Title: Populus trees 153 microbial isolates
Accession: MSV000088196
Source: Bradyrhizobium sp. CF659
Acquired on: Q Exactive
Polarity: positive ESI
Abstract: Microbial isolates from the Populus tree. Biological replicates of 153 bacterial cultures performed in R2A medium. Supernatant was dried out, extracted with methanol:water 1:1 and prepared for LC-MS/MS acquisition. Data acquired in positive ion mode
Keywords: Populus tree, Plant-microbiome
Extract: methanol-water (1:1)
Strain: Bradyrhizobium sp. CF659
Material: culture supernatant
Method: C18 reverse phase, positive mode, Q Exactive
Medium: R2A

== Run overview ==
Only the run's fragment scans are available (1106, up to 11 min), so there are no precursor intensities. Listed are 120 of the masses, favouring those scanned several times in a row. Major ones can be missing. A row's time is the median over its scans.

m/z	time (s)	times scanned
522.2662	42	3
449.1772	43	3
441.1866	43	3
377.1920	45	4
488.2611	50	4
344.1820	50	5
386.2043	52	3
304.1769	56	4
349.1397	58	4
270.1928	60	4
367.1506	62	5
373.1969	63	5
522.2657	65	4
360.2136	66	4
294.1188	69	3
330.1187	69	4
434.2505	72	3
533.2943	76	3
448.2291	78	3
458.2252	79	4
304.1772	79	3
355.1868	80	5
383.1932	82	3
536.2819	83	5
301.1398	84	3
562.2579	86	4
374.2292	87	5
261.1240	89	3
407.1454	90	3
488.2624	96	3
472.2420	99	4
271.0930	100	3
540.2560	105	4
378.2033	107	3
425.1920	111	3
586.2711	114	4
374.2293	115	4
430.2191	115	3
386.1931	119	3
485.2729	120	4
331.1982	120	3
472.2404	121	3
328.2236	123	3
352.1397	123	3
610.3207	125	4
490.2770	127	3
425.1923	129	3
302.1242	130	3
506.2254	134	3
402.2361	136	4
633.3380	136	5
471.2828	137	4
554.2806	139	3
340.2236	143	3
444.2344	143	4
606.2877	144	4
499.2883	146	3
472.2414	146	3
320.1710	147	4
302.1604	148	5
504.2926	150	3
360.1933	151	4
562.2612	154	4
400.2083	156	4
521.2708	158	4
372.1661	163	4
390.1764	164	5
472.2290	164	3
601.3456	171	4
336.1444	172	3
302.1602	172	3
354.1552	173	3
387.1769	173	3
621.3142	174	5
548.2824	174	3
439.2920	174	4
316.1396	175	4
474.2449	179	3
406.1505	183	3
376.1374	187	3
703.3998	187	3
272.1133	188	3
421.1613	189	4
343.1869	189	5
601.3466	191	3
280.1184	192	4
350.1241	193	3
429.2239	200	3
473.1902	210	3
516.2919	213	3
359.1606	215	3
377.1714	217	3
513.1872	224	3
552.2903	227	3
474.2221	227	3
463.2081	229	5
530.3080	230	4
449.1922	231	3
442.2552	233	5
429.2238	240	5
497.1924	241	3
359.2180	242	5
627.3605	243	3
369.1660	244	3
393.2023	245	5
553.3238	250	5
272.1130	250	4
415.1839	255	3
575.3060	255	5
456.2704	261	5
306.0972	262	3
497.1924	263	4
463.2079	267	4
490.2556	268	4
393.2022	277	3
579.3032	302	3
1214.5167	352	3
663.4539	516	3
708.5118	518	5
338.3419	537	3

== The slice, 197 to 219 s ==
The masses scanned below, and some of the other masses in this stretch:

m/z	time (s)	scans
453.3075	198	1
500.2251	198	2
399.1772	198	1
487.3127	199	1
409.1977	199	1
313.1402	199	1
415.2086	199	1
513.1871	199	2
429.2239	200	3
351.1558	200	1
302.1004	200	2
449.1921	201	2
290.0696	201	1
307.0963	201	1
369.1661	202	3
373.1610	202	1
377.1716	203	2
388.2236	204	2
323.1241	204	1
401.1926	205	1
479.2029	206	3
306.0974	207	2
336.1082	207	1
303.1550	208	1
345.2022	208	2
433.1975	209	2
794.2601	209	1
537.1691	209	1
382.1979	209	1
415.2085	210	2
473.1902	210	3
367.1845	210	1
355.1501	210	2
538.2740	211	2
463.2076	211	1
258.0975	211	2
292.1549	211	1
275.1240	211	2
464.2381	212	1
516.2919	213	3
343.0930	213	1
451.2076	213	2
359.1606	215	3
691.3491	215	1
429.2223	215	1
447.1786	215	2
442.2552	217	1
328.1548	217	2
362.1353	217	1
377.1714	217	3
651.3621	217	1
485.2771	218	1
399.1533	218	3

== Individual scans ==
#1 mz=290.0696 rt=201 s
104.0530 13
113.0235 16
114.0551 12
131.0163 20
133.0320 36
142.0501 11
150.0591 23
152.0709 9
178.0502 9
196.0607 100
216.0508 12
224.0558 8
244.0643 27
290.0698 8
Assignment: Composition C11H16NO6S+; not identified further. Likely class: Carboxylic acids and derivatives.
Fragment ions: 290.0698: C11H16NO6S+ (precursor); 244.0643: C10H14NO4S+; 224.0558: C10H10NO5+; 216.0508: C8H10NO6+; 196.0607: C9H10NO4+; 178.0502: C9H8NO3+; 152.0709: C8H10NO2+; 150.0591: C5H12NO2S+; 142.0501: C6H8NO3+; 133.0320: C5H9O2S+; 131.0163: C5H7O2S+; 114.0551: C5H8NO2+; 113.0235: C5H5O3+; 104.0530: C4H10NS+

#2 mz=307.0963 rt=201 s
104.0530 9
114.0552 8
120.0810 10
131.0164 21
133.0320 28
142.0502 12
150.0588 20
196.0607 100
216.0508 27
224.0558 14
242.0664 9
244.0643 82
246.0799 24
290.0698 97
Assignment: Ion C11H19N2O6S+, likely [M+NH4]+ of C11H15NO6S; structure open. Likely class: Carboxylic acids and derivatives.
Structure candidates for C11H15NO6S [M+NH4]+, most likely first: 0.11 CSCCC(NC(=O)C(O)=CC=CC(=O)O)C(=O)O (in silico); 0.06 CSCCC(NC(=O)CC=CC(=O)C(=O)O)C(=O)O (in silico); 0.03 CSCCC(NC(=O)C=CC(=O)CC(=O)O)C(=O)O (in silico); 0.80 something else
Fragment ions: 290.0698: C11H16NO6S+; 246.0799: C10H16NO4S+; 244.0643: C10H14NO4S+; 242.0664: C10H12NO6+; 224.0558: C10H10NO5+; 216.0508: C8H10NO6+; 196.0607: C9H10NO4+; 150.0588: C5H12NO2S+; 142.0502: C6H8NO3+; 133.0320: C5H9O2S+; 131.0164: C5H7O2S+; 120.0810: C8H10N+; 114.0552: C5H8NO2+; 104.0530: C4H10NS+

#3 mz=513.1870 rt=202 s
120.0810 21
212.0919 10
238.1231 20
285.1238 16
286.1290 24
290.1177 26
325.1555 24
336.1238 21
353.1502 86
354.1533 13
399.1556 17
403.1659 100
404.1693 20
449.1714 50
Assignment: Ion C26H29N2O9+, likely [M+H]+ of C26H28N2O9; structure open. Likely class: Carboxylic acids and derivatives.
Fragment ions: 449.1714: C25H25N2O6+; 403.1659: C24H23N2O4+; 399.1556: C21H23N2O6+; 353.1502: C20H21N2O4+; 336.1238: C20H18NO4+; 325.1555: C19H21N2O3+; 290.1177: C19H16NO2+; 286.1290: C13H20NO6+; 285.1238: C16H17N2O3+; 238.1231: C16H16NO+; 212.0919: C10H14NO4+; 120.0810: C8H10N+

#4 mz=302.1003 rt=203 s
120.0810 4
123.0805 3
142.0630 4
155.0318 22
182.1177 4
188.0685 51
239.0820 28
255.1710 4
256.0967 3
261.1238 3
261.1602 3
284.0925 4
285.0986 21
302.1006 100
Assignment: Ion C14H17NNaO5+, likely [M+Na]+ of C14H17NO5; structure open. Likely class: Carboxylic acids and derivatives. This scan alone may not settle the call.
Fragment ions: 302.1006: C14H17NNaO5+ (precursor); 188.0685: C9H11NNaO2+; 182.1177: C10H16NO2+; 155.0318: C5H8NaO4+; 142.0630: C8H9NNa+; 123.0805: C8H11O+; 120.0810: C8H10N+

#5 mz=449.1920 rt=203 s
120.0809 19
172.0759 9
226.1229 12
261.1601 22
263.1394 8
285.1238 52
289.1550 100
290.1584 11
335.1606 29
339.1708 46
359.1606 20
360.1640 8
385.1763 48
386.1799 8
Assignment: Ion C22H29N2O8+, likely [M+H]+ of C22H28N2O8; structure open. Likely class: Carboxylic acids and derivatives.
Fragment ions: 385.1763: C21H25N2O5+; 359.1606: C19H23N2O5+; 339.1708: C20H23N2O3+; 335.1606: C17H23N2O5+; 289.1550: C16H21N2O3+; 285.1238: C16H17N2O3+; 263.1394: C14H19N2O3+; 261.1601: C15H21N2O2+; 226.1229: C15H16NO+; 172.0759: C11H10NO+; 120.0809: C8H10N+

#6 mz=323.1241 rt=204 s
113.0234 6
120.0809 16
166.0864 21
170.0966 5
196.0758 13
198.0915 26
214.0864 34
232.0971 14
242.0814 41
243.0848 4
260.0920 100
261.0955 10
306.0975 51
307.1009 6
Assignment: Composition C15H19N2O6+; not identified further. Likely class: Carboxylic acids and derivatives.
Fragment ions: 306.0975: C15H16NO6+; 260.0920: C14H14NO4+; 242.0814: C14H12NO3+; 232.0971: C13H14NO3+; 214.0864: C13H12NO2+; 198.0915: C13H12NO+; 196.0758: C13H10NO+; 170.0966: C12H12N+; 166.0864: C9H12NO2+; 120.0809: C8H10N+; 113.0234: C5H5O3+

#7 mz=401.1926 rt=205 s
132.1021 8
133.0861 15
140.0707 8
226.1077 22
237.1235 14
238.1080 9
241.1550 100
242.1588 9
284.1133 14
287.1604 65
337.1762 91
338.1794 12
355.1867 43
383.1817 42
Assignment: Best ion formula, uncertain: C18H29N2O8+.
Fragment ions: 383.1817: C18H27N2O7+; 355.1867: C17H27N2O6+; 337.1762: C17H25N2O5+; 287.1604: C13H23N2O5+; 284.1133: C13H18NO6+; 241.1550: C12H21N2O3+; 238.1080: C12H16NO4+; 237.1235: C12H17N2O3+; 226.1077: C11H16NO4+; 140.0707: C7H10NO2+; 133.0861: C6H13O3+; 132.1021: C6H14NO2+

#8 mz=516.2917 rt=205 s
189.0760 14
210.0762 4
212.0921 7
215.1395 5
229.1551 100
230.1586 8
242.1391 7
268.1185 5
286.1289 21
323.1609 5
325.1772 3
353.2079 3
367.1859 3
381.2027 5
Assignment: Ion C24H42N3O9+, likely [M+H]+ of C24H41N3O9; structure open. This scan alone may not settle the call.
Fragment ions: 381.2027: C19H29N2O6+; 323.1609: C16H23N2O5+; 286.1289: C13H20NO6+; 268.1185: C13H18NO5+; 242.1391: C12H20NO4+; 229.1551: C11H21N2O3+; 215.1395: C10H19N2O3+; 212.0921: C10H14NO4+; 210.0762: C10H12NO4+; 189.0760: C8H13O5+

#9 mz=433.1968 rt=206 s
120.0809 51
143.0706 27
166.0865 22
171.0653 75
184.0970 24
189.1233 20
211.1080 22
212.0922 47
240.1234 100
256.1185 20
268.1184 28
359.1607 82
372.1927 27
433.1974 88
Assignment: Ion C22H29N2O7+, likely [M+H]+ of C22H28N2O7; structure open.
Fragment ions: 433.1974: C22H29N2O7+ (precursor); 359.1607: C19H23N2O5+; 268.1184: C13H18NO5+; 256.1185: C12H18NO5+; 240.1234: C12H18NO4+; 212.0922: C10H14NO4+; 211.1080: C10H15N2O3+; 189.1233: C8H17N2O3+; 184.0970: C9H14NO3+; 171.0653: C8H11O4+; 166.0865: C9H12NO2+; 143.0706: C7H11O3+; 120.0809: C8H10N+

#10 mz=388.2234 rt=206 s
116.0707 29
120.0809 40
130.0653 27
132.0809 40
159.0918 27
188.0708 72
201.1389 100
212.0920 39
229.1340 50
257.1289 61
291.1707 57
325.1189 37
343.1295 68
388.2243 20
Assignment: Ion C21H30N3O4+, likely [M+H]+ of C21H29N3O4; structure open. This scan alone may not settle the call.
Fragment ions: 388.2243: C21H30N3O4+ (precursor); 291.1707: C16H23N2O3+; 257.1289: C15H17N2O2+; 229.1340: C14H17N2O+; 212.0920: C10H14NO4+; 201.1389: C13H17N2+; 188.0708: C11H10NO2+; 159.0918: C10H11N2+; 132.0809: C9H10N+; 130.0653: C9H8N+; 120.0809: C8H10N+; 116.0707: C5H10NO2+

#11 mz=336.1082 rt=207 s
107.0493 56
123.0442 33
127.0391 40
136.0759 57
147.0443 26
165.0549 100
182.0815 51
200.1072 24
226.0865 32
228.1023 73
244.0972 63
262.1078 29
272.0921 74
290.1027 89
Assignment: Ion C16H18NO7+, likely [M+H]+ of C16H17NO7; structure open. Likely class: Carboxylic acids and derivatives.
Fragment ions: 290.1027: C15H16NO5+; 272.0921: C15H14NO4+; 262.1078: C14H16NO4+; 244.0972: C14H14NO3+; 228.1023: C14H14NO2+; 226.0865: C14H12NO2+; 200.1072: C13H14NO+; 182.0815: C9H12NO3+; 165.0549: C9H9O3+; 147.0443: C9H7O2+; 136.0759: C8H10NO+; 127.0391: C6H7O3+; 123.0442: C7H7O2+; 107.0493: C7H7O+

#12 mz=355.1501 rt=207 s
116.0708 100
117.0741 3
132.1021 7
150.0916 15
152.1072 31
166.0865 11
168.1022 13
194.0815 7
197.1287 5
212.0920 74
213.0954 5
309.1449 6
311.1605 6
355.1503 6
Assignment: Ion C16H23N2O7+, likely [M+H]+ of C16H22N2O7; structure open. Likely class: Carboxylic acids and derivatives.
Fragment ions: 355.1503: C16H23N2O7+ (precursor); 311.1605: C15H23N2O5+; 309.1449: C15H21N2O5+; 212.0920: C10H14NO4+; 197.1287: C10H17N2O2+; 194.0815: C10H12NO3+; 168.1022: C9H14NO2+; 166.0865: C9H12NO2+; 152.1072: C9H14NO+; 150.0916: C9H12NO+; 132.1021: C6H14NO2+; 116.0708: C5H10NO2+

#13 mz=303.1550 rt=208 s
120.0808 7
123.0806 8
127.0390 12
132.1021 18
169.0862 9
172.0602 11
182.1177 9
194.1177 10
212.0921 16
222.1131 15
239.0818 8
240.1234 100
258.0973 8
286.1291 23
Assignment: Ion C13H23N2O6+, likely [M+NH4]+ of C13H19NO6; structure open. Likely class: Carboxylic acids and derivatives.
Fragment ions: 286.1291: C13H20NO6+; 258.0973: C11H16NO6+; 240.1234: C12H18NO4+; 222.1131: C12H16NO3+; 212.0921: C10H14NO4+; 194.1177: C11H16NO2+; 182.1177: C10H16NO2+; 172.0602: C7H10NO4+; 169.0862: C9H13O3+; 132.1021: C6H14NO2+; 127.0390: C6H7O3+; 123.0806: C8H11O+; 120.0808: C8H10N+

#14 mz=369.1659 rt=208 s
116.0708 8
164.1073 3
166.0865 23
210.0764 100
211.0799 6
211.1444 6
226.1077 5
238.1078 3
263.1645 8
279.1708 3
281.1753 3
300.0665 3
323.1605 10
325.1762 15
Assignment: Ion C17H25N2O7+, likely [M+H]+ of C17H24N2O7; structure open. Likely class: Carboxylic acids and derivatives.
Fragment ions: 325.1762: C16H25N2O5+; 323.1605: C16H23N2O5+; 263.1645: C16H23O3+; 226.1077: C11H16NO4+; 211.1444: C11H19N2O2+; 210.0764: C10H12NO4+; 166.0865: C9H12NO2+; 116.0708: C5H10NO2+

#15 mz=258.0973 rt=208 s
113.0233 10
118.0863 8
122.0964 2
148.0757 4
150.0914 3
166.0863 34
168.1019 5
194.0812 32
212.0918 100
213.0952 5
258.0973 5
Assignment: Composition C11H16NO6+; not identified further. Likely class: Carboxylic acids and derivatives.
Fragment ions: 258.0973: C11H16NO6+ (precursor); 212.0918: C10H14NO4+; 194.0812: C10H12NO3+; 168.1019: C9H14NO2+; 166.0863: C9H12NO2+; 118.0863: C5H12NO2+; 113.0233: C5H5O3+

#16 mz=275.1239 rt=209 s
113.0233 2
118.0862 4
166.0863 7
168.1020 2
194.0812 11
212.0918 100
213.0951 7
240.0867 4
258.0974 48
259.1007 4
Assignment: Ion C11H19N2O6+, likely [M+NH4]+ of C11H15NO6; structure open. Likely class: Carboxylic acids and derivatives.
Structure candidates for C11H15NO6 [M+NH4]+, most likely first: 0.12 CC(C)C(NC(=O)C(O)=CC=CC(=O)O)C(=O)O (in silico); 0.88 something else
Fragment ions: 258.0974: C11H16NO6+; 212.0918: C10H14NO4+; 194.0812: C10H12NO3+; 166.0863: C9H12NO2+; 118.0862: C5H12NO2+

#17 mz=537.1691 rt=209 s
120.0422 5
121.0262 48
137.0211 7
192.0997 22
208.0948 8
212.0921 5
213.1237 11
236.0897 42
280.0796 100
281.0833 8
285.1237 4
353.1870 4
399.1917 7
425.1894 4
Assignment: Comes out with scan 16, and the two masses fit one molecule, C11H15NO6, as [M+NH4]+ there and [2M+Na]+ here. That would make the ion C22H30N2NaO12+.
Fragment ions: 280.0796: C11H15NNaO6+; 236.0897: C10H15NNaO4+; 213.1237: C10H17N2O3+; 212.0921: C10H14NO4+; 208.0948: C9H15NNaO3+; 192.0997: C9H15NNaO2+; 137.0211: C5H6NaO3+; 121.0262: C5H6NaO2+; 120.0422: C5H7NNaO+

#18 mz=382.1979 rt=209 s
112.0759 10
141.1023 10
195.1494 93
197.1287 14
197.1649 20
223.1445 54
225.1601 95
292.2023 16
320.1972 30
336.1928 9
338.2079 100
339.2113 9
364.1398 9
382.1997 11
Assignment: Best ion formula, uncertain: C18H28N3O6+. Another ion of the same compound would help confirm this.
Fragment ions: 382.1997: C18H28N3O6+ (precursor); 338.2079: C17H28N3O4+; 336.1928: C17H26N3O4+; 320.1972: C17H26N3O3+; 292.2023: C16H26N3O2+; 225.1601: C12H21N2O2+; 223.1445: C12H19N2O2+; 197.1649: C11H21N2O+; 197.1287: C10H17N2O2+; 195.1494: C11H19N2O+; 141.1023: C7H13N2O+; 112.0759: C6H10NO+

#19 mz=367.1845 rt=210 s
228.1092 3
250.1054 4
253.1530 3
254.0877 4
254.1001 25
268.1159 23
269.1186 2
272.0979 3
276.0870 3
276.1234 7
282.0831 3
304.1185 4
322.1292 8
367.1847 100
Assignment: Ion C16H28N2NaO6+, likely [M+Na]+ of C16H28N2O6; structure open. Likely class: Carboxylic acids and derivatives. This scan alone may not settle the call.
Fragment ions: 367.1847: C16H28N2NaO6+ (precursor); 282.0831: C10H15N2NaO6+•; 276.1234: C15H18NO4+; 268.1159: C11H19NNaO5+; 254.1001: C10H17NNaO5+; 253.1530: C11H22N2NaO3+; 250.1054: C11H17NNaO4+

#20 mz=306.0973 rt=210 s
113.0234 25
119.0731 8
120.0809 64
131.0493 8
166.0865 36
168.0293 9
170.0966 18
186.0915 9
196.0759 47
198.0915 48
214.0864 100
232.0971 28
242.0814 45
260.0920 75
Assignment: Ion C15H16NO6+, likely [M+H]+ of C15H15NO6; structure open. Likely class: Carboxylic acids and derivatives.
Fragment ions: 260.0920: C14H14NO4+; 242.0814: C14H12NO3+; 232.0971: C13H14NO3+; 214.0864: C13H12NO2+; 198.0915: C13H12NO+; 196.0759: C13H10NO+; 186.0915: C12H12NO+; 170.0966: C12H12N+; 168.0293: C7H6NO4+; 166.0865: C9H12NO2+; 131.0493: C9H7O+; 120.0809: C8H10N+; 113.0234: C5H5O3+

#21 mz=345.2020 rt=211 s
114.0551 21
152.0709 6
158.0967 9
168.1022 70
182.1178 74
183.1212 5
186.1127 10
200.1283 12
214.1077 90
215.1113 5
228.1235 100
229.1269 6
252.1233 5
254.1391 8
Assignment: Comes out with scan 19, and together they fit one molecule, C16H28N2O6, as [M+Na]+ there and [M+H]+ here. That would make the ion C16H29N2O6+.
Fragment ions: 254.1391: C13H20NO4+; 252.1233: C13H18NO4+; 228.1235: C11H18NO4+; 214.1077: C10H16NO4+; 200.1283: C10H18NO3+; 186.1127: C9H16NO3+; 182.1178: C10H16NO2+; 168.1022: C9H14NO2+; 158.0967: C11H12N+; 152.0709: C8H10NO2+; 114.0551: C5H8NO2+

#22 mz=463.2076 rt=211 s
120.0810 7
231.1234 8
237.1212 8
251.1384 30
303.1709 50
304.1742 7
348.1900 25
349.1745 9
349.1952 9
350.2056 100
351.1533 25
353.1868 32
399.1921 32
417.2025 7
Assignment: Composition C23H31N2O8+; not identified further. This scan alone may not settle the call.

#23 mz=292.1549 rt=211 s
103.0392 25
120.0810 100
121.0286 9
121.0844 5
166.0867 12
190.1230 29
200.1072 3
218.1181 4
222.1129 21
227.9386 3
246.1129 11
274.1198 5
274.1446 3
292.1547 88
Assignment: Composition C16H22NO4+; not identified further. Likely class: Carboxylic acids and derivatives.
Fragment ions: 292.1547: C16H22NO4+ (precursor); 246.1129: C14H16NO3+; 222.1129: C12H16NO3+; 190.1230: C12H16NO+; 166.0867: C9H12NO2+; 121.0286: C7H5O2+; 120.0810: C8H10N+; 103.0392: C4H7O3+

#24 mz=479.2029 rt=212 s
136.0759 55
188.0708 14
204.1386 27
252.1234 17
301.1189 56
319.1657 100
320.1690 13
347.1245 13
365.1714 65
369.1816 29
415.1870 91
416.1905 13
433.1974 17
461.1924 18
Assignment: Ion C23H31N2O9+, likely [M+H]+ of C23H30N2O9; structure open. Likely class: Carboxylic acids and derivatives.
Fragment ions: 461.1924: C23H29N2O8+; 433.1974: C22H29N2O7+; 415.1870: C22H27N2O6+; 369.1816: C21H25N2O4+; 365.1714: C18H25N2O6+; 347.1245: C17H19N2O6+; 319.1657: C17H23N2O4+; 301.1189: C16H17N2O4+; 252.1234: C13H18NO4+; 204.1386: C13H18NO+; 188.0708: C11H10NO2+; 136.0759: C8H10NO+

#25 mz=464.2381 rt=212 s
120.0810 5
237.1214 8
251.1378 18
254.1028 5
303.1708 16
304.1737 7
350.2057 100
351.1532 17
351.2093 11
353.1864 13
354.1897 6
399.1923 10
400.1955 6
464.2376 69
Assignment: Ion C21H35N3NaO7+, likely [M+Na]+ of C21H35N3O7; structure open. Likely class: Carboxylic acids and derivatives.
Fragment ions: 464.2376: C21H35N3NaO7+ (precursor); 351.1532: C15H24N2NaO6+; 350.2057: C16H29N3NaO4+; 303.1708: C17H23N2O3+; 254.1028: C12H16NO5+; 251.1378: C11H20N2NaO3+; 237.1214: C10H18N2NaO3+; 120.0810: C8H10N+

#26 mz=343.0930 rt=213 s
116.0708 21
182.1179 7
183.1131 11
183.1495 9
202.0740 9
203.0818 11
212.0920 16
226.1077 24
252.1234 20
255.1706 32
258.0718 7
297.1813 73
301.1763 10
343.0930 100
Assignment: Likely calcium adduct ion: CaC11H19N4O6+.

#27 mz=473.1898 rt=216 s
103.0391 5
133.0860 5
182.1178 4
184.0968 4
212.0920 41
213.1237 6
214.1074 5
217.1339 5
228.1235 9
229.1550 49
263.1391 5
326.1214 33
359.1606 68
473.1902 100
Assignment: Ion C22H30N2NaO8+, likely [M+Na]+ of C22H30N2O8; structure open. Likely class: Carboxylic acids and derivatives. Another ion of the same compound would help confirm this.
Fragment ions: 473.1902: C22H30N2NaO8+ (precursor); 359.1606: C19H23N2O5+; 326.1214: C13H21NNaO7+; 263.1391: C14H19N2O3+; 229.1550: C11H21N2O3+; 228.1235: C11H18NO4+; 217.1339: C13H17N2O+; 214.1074: C10H16NO4+; 213.1237: C10H17N2O3+; 212.0920: C10H14NO4+; 184.0968: C9H14NO3+; 182.1178: C10H16NO2+; 133.0860: C6H13O3+; 103.0391: C4H7O3+

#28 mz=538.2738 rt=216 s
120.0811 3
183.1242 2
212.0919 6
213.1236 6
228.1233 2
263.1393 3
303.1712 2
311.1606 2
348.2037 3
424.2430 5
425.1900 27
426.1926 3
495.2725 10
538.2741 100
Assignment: Comes out with scan 8, and the two masses fit one molecule, C24H41N3O9, as [M+H]+ there and [M+Na]+ here. Going by this scan only: Best ion formula, uncertain: C26H40N3O9+. This scan alone may not settle the call.

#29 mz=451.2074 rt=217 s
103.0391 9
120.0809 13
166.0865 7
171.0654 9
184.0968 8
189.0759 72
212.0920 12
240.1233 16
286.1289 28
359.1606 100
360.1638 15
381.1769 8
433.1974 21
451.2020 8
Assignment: Comes out with scan 27, and together they fit one molecule, C22H30N2O8, as [M+Na]+ there and [M+H]+ here. So this ion is probably C22H31N2O8+.
Fragment ions: 433.1974: C22H29N2O7+; 359.1606: C19H23N2O5+; 286.1289: C13H20NO6+; 240.1233: C12H18NO4+; 212.0920: C10H14NO4+; 189.0759: C8H13O5+; 184.0968: C9H14NO3+; 171.0654: C8H11O4+; 166.0865: C9H12NO2+; 120.0809: C8H10N+; 103.0391: C4H7O3+

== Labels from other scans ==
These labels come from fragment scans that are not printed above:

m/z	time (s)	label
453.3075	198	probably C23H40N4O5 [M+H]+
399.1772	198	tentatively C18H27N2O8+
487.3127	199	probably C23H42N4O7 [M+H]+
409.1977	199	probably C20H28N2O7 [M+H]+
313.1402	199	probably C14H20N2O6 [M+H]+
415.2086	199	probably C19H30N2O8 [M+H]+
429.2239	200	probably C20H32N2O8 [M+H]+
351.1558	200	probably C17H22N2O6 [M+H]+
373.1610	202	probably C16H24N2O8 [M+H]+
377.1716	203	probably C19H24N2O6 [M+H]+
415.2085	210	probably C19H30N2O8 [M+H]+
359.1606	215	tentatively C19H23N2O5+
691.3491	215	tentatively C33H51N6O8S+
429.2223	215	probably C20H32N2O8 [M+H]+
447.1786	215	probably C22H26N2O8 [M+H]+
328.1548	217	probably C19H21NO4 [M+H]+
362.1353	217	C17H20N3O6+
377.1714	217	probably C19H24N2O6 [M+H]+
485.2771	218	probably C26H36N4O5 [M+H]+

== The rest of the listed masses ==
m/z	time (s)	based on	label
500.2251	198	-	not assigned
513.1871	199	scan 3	probably C26H28N2O9 [M+H]+
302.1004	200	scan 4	probably C14H17NO5 [M+Na]+
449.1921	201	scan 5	probably C22H28N2O8 [M+H]+
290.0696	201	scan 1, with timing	probably [M+H]+ of the molecule that gives 307.0963 (C11H15NO6S)
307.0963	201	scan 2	probably C11H15NO6S [M+NH4]+
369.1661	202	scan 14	probably C17H24N2O7 [M+H]+
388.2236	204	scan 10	probably C21H29N3O4 [M+H]+
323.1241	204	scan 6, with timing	probably [M+NH4]+ of the molecule that gives 306.0974 (C15H15NO6)
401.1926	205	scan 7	tentatively C18H29N2O8+
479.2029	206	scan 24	probably C23H30N2O9 [M+H]+
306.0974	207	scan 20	probably C15H15NO6 [M+H]+
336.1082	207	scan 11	probably C16H17NO7 [M+H]+
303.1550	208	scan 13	probably C13H19NO6 [M+NH4]+
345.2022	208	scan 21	probably C16H28N2O6 [M+H]+
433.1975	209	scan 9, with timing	probably [M+H-H2O]+ of the molecule that gives 451.2076 (C22H30N2O8)
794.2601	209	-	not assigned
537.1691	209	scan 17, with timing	probably [2M+Na]+ of the molecule that gives 275.1240 (C11H15NO6)
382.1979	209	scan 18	tentatively C18H28N3O6+
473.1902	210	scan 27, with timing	probably [M+Na]+ of the molecule that gives 451.2076 (C22H30N2O8)
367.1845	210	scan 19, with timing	probably [M+Na]+ of the molecule that gives 345.2022 (C16H28N2O6)
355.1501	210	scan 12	probably C16H22N2O7 [M+H]+
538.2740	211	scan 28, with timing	tentatively C26H40N3O9+, though it may just be [M+Na]+ of the molecule that gives 516.2919 (C24H41N3O9)
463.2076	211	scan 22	probably C23H31N2O8+
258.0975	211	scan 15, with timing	probably [M+H]+ of the molecule that gives 275.1240 (C11H15NO6)
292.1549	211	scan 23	C16H22NO4+
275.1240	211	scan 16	probably C11H15NO6 [M+NH4]+
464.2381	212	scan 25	probably C21H35N3O7 [M+Na]+
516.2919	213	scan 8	probably C24H41N3O9 [M+H]+
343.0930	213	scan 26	probably a calcium adduct ion
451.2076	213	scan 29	probably C22H30N2O8 [M+H]+
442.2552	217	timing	probably [M+H]+ of the molecule that gives 464.2381 (C21H35N3O7)
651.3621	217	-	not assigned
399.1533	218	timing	probably [M+Na]+ of the molecule that gives 377.1714 (C19H24N2O6)

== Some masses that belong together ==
- At 201 s, 2 masses probably come from one molecule, C11H15NO6S: 307.0963 [M+NH4]+ and 290.0696 [M+H]+.
- At 207 s, 2 masses probably come from one molecule, C15H15NO6: 306.0974 [M+H]+ and 323.1241 [M+NH4]+.
- At 208 s, 2 masses probably come from one molecule, C16H28N2O6: 345.2022 [M+H]+ and 367.1845 [M+Na]+.
- At 211 s, 3 masses probably come from one molecule, C11H15NO6: 275.1240 [M+NH4]+, 258.0975 [M+H]+ and 537.1691 [2M+Na]+.
- At 212 s, 2 masses probably come from one molecule, C21H35N3O7: 464.2381 [M+Na]+ and 442.2552 [M+H]+.
- At 213 s, 3 masses probably come from one molecule, C22H30N2O8: 451.2076 [M+H]+, 473.1902 [M+Na]+ and 433.1975 [M+H-H2O]+.
- At 217 s, 2 masses probably come from one molecule, C19H24N2O6: 377.1714 [M+H]+ and 399.1533 [M+Na]+.